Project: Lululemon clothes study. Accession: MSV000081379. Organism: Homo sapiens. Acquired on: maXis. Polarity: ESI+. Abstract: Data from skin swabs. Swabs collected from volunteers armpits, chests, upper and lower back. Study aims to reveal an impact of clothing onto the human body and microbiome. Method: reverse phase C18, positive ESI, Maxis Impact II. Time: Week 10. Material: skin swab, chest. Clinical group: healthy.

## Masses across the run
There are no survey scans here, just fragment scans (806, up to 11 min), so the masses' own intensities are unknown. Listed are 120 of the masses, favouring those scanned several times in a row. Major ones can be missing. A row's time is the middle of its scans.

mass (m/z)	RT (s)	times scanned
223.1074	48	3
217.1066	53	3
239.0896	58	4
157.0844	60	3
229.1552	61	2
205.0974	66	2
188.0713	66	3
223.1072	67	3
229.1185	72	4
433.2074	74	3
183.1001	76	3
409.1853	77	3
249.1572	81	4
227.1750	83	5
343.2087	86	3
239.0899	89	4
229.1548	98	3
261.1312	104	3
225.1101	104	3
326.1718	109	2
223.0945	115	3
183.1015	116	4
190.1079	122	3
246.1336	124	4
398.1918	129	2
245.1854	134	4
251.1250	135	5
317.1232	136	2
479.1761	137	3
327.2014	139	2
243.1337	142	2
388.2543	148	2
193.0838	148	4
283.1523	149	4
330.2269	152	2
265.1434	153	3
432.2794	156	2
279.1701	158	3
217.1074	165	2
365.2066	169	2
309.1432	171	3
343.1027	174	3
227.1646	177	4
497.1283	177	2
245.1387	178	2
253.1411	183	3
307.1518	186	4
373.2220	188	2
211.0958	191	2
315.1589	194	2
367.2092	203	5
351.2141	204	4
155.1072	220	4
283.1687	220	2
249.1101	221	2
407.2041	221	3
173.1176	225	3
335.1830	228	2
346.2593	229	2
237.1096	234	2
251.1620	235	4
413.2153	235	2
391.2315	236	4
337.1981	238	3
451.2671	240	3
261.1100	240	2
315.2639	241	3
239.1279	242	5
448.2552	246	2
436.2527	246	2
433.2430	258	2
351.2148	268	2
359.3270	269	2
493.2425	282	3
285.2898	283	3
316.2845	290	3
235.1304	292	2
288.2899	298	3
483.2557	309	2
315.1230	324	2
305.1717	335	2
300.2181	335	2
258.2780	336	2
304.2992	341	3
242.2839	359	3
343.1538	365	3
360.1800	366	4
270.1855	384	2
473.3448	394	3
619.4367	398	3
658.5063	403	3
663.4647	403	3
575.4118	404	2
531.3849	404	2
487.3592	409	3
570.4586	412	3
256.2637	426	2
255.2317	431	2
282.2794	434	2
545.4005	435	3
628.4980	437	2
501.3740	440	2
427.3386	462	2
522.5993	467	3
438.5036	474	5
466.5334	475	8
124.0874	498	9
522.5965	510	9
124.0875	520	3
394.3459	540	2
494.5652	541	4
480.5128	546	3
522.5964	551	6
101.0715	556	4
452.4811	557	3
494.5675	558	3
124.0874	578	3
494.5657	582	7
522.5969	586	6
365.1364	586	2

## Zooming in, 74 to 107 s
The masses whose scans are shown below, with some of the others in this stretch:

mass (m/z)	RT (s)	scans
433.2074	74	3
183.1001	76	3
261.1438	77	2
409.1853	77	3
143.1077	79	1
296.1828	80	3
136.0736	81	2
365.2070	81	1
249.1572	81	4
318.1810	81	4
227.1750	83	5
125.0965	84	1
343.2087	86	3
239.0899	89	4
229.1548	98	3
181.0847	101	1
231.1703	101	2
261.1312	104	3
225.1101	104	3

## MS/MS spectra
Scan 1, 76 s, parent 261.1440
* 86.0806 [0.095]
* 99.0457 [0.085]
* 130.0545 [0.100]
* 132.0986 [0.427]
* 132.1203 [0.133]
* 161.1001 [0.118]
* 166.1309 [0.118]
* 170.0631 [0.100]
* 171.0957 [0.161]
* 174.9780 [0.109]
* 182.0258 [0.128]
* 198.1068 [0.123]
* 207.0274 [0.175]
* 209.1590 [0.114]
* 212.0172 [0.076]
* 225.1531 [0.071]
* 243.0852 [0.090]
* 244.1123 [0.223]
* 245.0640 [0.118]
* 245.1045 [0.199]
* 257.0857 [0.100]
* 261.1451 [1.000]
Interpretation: Tentative composition C11H21N2O5+. This scan alone may not settle the call.

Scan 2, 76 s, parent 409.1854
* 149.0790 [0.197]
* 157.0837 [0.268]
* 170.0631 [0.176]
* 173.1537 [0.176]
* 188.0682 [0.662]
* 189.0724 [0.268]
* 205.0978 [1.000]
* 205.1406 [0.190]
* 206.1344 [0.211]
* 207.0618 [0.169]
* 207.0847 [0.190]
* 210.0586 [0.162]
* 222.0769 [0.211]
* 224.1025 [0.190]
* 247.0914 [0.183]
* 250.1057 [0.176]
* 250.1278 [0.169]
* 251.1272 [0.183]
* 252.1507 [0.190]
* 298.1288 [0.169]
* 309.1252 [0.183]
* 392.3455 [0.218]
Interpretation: Tentative composition C22H25N4O4+. This scan alone may not settle the call.
Annotated peaks: 309.1252: C18H17N2O3+; 252.1507: C16H18N3+; 250.1057: C13H16NO4+; 224.1025: C10H14N3O3+; 222.0769: C11H12NO4+; 205.0978: C11H13N2O2+; 188.0682: C6H10N3O4+

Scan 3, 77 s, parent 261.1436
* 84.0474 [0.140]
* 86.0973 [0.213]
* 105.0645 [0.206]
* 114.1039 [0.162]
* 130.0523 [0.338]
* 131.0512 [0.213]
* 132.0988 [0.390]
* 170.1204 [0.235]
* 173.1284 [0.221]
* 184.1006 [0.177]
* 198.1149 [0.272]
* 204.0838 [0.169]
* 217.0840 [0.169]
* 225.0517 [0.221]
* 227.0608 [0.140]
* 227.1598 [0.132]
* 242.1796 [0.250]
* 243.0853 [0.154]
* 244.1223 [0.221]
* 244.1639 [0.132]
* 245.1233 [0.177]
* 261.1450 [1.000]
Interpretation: Ion formula C11H21N2O5+; adduct and structure open.

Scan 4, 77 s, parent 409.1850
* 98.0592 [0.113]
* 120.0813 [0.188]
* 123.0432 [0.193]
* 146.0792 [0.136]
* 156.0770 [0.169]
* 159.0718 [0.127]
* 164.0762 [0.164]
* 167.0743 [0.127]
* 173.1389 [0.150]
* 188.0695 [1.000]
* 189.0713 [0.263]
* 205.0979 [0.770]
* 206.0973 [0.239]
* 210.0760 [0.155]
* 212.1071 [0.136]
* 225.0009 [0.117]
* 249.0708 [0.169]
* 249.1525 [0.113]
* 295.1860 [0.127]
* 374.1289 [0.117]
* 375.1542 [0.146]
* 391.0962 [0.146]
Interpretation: Tentative composition C22H25N4O4+. This scan alone may not settle the call.
Annotated peaks: 212.1071: C14H14NO+; 210.0760: C10H12NO4+; 206.0973: C15H12N+; 205.0979: C11H13N2O2+; 188.0695: C11H10NO2+; 173.1389: C7H17N4O+; 156.0770: C6H10N3O2+; 123.0432: C7H7O2+; 120.0813: C8H10N+; 98.0592: C5H8NO+

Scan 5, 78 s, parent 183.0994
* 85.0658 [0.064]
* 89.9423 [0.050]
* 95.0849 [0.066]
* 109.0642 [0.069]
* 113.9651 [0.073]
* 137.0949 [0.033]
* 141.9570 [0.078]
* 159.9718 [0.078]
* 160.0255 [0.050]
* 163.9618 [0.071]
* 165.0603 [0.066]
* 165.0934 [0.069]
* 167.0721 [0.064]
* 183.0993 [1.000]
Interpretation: Tentative composition C10H15O3+. This scan alone may not settle the call.

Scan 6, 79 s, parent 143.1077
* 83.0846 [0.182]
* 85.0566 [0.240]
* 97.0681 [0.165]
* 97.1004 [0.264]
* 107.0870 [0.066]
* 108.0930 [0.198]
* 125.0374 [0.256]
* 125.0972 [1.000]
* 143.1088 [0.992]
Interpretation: Mass differences fit H2O to 125.0972. Candidate ion formulas, none certain: C8H15O2+, score 0.85. Top candidate: [M+H]+ of C8H14O2. Under C8H15O2+: fragment formulas: 125.0972 C8H13O+, 107.0870 C8H11+, 97.1004 C7H13+, 83.0846 C6H11+. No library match.

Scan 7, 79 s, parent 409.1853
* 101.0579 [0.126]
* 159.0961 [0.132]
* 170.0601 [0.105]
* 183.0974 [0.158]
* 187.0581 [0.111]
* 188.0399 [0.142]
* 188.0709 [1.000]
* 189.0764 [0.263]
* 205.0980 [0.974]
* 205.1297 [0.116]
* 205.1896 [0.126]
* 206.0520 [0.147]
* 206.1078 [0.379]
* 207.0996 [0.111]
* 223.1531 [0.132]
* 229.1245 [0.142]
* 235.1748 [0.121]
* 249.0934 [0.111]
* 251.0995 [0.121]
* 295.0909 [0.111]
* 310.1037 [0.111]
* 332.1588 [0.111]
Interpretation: Tentative composition C22H25N4O4+.
Annotated peaks: 332.1588: C17H22N3O4+ loss of C5H3N; 249.0934: C17H13O2+; 229.1245: C15H17O2+; 205.1297: C7H17N4O3+; 205.0980: C11H13N2O2+; 188.0709: C11H10NO2+; 170.0601: C11H8NO+

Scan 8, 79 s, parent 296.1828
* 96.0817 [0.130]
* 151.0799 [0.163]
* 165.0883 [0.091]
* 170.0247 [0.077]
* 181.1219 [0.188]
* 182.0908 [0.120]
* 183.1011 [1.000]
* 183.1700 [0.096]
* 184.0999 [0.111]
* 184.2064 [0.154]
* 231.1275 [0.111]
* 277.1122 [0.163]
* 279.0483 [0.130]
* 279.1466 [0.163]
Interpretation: Small ions: 96.0817 C6H10N+. Candidate ion formulas, none certain: C16H26NO4+, score 0.12. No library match.

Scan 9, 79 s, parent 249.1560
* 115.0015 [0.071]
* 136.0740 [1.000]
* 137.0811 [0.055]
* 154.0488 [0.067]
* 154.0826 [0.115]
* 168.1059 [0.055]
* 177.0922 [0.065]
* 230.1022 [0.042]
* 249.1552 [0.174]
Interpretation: Ion formula C12H22N2NaO2+; adduct and structure open.
Annotated peaks: 249.1552: C12H22N2NaO2+ (precursor); 154.0826: C6H13NNaO2+ loss of C6H9N

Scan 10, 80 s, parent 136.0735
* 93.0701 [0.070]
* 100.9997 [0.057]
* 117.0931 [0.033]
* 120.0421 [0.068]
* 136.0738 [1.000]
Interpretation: Tentative composition C6H11NNaO+. This scan alone may not settle the call.

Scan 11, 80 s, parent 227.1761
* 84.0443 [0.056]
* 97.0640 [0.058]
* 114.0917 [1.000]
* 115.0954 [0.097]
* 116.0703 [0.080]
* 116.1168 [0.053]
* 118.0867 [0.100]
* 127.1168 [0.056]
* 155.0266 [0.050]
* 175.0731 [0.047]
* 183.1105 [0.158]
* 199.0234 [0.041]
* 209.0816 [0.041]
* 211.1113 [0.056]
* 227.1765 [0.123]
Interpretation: Tentative composition C12H23N2O2+. This scan alone may not settle the call.
Annotated peaks: 227.1765: C12H23N2O2+ (precursor); 118.0867: C5H12NO2+; 116.0703: C5H10NO2+; 114.0917: C6H12NO+; 97.0640: C6H9O+; 84.0443: C4H6NO+

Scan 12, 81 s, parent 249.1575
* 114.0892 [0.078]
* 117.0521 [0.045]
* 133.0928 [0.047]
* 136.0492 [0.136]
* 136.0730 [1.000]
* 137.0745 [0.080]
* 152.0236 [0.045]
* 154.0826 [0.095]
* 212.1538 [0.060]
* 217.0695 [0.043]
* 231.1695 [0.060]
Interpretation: Ion formula C12H22N2NaO2+; adduct and structure open. This scan alone may not settle the call.
Annotated peaks: 154.0826: C6H13NNaO2+ loss of C6H9N; 136.0730: C6H11NNaO+

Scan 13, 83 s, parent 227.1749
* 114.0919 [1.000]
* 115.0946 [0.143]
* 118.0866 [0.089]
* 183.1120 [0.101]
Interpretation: Ion formula C12H23N2O2+; adduct and structure open. This scan alone may not settle the call.
Annotated peaks: 183.1120: C9H15N2O2+ loss of C3H8; 118.0866: C5H12NO2+; 114.0919: C6H12NO+

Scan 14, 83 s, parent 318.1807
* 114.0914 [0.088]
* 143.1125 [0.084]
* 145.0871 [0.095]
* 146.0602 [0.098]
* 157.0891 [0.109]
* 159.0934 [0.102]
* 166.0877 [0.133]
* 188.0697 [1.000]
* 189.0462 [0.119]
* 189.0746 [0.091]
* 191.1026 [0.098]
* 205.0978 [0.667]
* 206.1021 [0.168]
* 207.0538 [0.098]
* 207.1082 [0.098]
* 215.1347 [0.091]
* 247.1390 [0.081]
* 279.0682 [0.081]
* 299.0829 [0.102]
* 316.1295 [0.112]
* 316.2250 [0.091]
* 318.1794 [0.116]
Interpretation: C17H24N3O3+; most likely C17H23N3O3 as [M+H]+. No structure assigned. Class: Carboxylic acids and derivatives.
Chance of each structure for C17H23N3O3 [M+H]+: 0.21 H-ile-trp-oh, CCC(C)C(N)C(=O)NC(Cc1c[nH]c2ccccc12)C(=O)O; 0.10 2-(6-aminohexanoylamino)-3-(1H-indol-3-yl)propanoic acid, NCCCCCC(=O)NC(Cc1c[nH]c2ccccc12)C(=O)O (in silico); 0.04 Leu-Trp, CC(C)CC(N)C(=O)NC(Cc1c[nH]c2ccccc12)C(=O)O; 0.65 something else
Annotated peaks: 318.1794: C17H24N3O3+ (precursor); 205.0978: C11H13N2O2+; 188.0697: C11H10NO2+; 166.0877: C9H12NO2+; 159.0934: C10H11N2+; 146.0602: C9H8NO+; 145.0871: C7H13O3+; 114.0914: C6H12NO+

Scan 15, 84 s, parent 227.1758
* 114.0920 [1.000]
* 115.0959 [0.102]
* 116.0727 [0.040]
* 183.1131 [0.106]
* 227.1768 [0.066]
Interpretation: Ion formula C12H23N2O2+; adduct and structure open.
Annotated peaks: 227.1768: C12H23N2O2+ (precursor); 183.1131: C9H15N2O2+ loss of C3H8; 114.0920: C6H12NO+

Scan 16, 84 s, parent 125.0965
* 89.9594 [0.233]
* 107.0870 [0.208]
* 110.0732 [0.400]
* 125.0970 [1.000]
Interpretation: C8H13O+; most likely C8H12O as [M+H]+. No structure assigned.
Chance of each structure for C8H12O [M+H]+: 0.25 2,3-Dimethyl-2-cyclohexen-1-one, CC1=C(C)C(=O)CCC1; 0.07 2,3,4-trimethylcyclopent-3-en-1-one, CC1=C(C)C(C)C(=O)C1; 0.06 2,2,3-trimethyl-5-methylidenefuran, C=C1C=C(C)C(C)(C)O1; 0.62 something else
Annotated peaks: 125.0970: C8H13O+ (precursor); 107.0870: C8H11+ loss of H2O

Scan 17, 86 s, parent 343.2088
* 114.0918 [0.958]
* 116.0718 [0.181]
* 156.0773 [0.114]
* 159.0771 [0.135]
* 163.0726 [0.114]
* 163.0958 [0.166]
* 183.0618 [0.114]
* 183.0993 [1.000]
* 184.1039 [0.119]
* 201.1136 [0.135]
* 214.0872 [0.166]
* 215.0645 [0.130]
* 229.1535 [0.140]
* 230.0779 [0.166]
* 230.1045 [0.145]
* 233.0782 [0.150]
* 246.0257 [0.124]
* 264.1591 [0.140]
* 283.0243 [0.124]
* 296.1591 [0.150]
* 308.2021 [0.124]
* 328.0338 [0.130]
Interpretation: Ion formula C16H32NaO6+; adduct and structure open. This scan alone may not settle the call. Much of the strong signal is not assigned to this ion.

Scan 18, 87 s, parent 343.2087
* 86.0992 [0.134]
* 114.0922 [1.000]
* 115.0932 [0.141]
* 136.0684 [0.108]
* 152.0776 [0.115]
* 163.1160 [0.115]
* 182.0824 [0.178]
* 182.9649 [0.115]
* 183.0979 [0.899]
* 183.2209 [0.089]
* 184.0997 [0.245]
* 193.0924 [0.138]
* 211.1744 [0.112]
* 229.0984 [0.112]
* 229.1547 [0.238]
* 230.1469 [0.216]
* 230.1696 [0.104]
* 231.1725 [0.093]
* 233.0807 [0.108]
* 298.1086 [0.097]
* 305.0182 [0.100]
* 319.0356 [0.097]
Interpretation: Ion formula C16H32NaO6+; adduct and structure open. This scan alone may not settle the call. Much of the strong signal is not assigned to this ion.

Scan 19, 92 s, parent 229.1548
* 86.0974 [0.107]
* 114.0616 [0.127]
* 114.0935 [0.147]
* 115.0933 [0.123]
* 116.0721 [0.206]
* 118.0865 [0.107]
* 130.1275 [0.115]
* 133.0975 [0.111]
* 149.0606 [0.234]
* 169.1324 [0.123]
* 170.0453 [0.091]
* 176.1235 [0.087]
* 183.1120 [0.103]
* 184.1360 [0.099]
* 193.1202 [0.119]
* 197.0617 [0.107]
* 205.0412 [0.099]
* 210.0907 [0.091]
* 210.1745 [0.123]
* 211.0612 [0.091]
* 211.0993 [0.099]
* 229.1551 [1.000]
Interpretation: Tentative composition C11H21N2O3+. This scan alone may not settle the call.

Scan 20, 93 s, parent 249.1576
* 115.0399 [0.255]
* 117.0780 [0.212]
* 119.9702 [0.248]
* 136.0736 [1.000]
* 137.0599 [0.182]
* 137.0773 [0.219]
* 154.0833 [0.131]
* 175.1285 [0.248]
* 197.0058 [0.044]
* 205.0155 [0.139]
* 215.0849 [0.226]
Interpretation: Ion formula C12H22N2NaO2+; adduct and structure open. This scan alone may not settle the call.
Annotated peaks: 154.0833: C6H13NNaO2+ loss of C6H9N; 137.0599: C8H9O2+; 136.0736: C6H11NNaO+

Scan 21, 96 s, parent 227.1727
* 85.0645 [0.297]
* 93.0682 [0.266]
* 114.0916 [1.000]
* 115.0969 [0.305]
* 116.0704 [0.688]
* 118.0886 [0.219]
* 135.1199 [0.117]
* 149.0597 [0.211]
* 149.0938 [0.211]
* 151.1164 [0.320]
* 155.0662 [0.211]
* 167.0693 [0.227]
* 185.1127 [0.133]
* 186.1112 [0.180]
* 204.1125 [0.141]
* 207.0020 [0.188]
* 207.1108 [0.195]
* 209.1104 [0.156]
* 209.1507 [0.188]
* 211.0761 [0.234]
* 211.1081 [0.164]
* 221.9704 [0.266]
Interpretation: Tentative composition C12H23N2O2+. This scan alone may not settle the call. Much of the strong signal is not assigned to this ion.

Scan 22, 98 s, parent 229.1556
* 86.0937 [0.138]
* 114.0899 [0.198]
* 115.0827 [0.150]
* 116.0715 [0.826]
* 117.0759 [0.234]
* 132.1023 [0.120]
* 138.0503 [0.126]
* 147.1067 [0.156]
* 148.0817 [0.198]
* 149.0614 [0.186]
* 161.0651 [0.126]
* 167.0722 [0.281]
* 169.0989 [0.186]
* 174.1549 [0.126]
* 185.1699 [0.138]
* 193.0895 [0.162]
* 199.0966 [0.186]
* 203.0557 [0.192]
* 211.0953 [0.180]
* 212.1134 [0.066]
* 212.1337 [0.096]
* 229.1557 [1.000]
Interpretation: Tentative composition C11H21N2O3+. This scan alone may not settle the call.

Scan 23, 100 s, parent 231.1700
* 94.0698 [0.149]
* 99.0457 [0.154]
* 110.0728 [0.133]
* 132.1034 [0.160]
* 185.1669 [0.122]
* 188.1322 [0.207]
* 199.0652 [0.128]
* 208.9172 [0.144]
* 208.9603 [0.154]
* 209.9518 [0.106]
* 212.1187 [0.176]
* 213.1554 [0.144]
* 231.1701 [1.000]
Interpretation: Tentative composition C11H23N2O3+. This scan alone may not settle the call.

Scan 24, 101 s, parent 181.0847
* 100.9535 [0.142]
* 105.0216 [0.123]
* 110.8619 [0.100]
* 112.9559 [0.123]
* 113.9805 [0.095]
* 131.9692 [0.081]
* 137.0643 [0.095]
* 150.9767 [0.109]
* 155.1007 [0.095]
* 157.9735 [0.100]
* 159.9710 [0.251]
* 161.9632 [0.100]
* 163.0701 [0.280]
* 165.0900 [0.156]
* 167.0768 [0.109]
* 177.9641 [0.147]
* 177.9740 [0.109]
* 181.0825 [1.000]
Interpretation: Tentative composition C8H14NaO3+. Another ion of the same compound would help confirm this.

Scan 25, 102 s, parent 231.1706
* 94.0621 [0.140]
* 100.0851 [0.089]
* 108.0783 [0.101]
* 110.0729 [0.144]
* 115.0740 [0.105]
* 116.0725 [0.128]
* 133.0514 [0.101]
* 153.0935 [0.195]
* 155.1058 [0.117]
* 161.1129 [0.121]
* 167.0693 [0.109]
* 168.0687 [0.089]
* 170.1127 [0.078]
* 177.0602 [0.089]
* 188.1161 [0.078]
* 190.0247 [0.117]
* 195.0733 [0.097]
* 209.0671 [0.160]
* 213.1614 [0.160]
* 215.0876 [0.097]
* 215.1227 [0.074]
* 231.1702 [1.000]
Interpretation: Tentative composition C11H23N2O3+. This scan alone may not settle the call.

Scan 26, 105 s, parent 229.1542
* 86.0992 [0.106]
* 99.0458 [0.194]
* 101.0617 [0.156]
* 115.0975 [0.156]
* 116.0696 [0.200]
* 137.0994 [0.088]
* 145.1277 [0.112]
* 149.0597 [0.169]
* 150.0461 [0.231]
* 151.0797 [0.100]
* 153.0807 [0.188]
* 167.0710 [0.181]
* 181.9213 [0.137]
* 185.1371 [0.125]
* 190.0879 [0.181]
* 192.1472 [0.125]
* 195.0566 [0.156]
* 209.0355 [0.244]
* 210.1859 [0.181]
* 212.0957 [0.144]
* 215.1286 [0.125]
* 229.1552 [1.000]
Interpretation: Tentative composition C11H21N2O3+. This scan alone may not settle the call. Much of the strong signal is not assigned to this ion.

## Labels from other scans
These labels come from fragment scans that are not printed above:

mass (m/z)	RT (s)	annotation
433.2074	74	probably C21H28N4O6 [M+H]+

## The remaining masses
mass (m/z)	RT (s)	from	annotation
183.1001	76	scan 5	tentatively C10H15O3+
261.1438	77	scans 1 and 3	tentatively C11H21N2O5+
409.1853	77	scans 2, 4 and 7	tentatively C22H25N4O4+
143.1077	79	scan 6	no label
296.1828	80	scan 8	no label
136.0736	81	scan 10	tentatively C6H11NNaO+
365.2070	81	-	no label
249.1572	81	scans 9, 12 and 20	C12H22N2NaO2+
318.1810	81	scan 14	probably C17H23N3O3 [M+H]+
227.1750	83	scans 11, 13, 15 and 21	tentatively C12H23N2O2+
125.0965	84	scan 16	probably C8H12O [M+H]+
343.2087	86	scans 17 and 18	probably C16H32NaO6+ (the spectrum may be mixed)
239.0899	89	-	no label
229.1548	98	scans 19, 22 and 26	tentatively C11H21N2O3+
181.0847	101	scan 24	tentatively C8H14NaO3+
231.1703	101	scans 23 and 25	tentatively C11H23N2O3+
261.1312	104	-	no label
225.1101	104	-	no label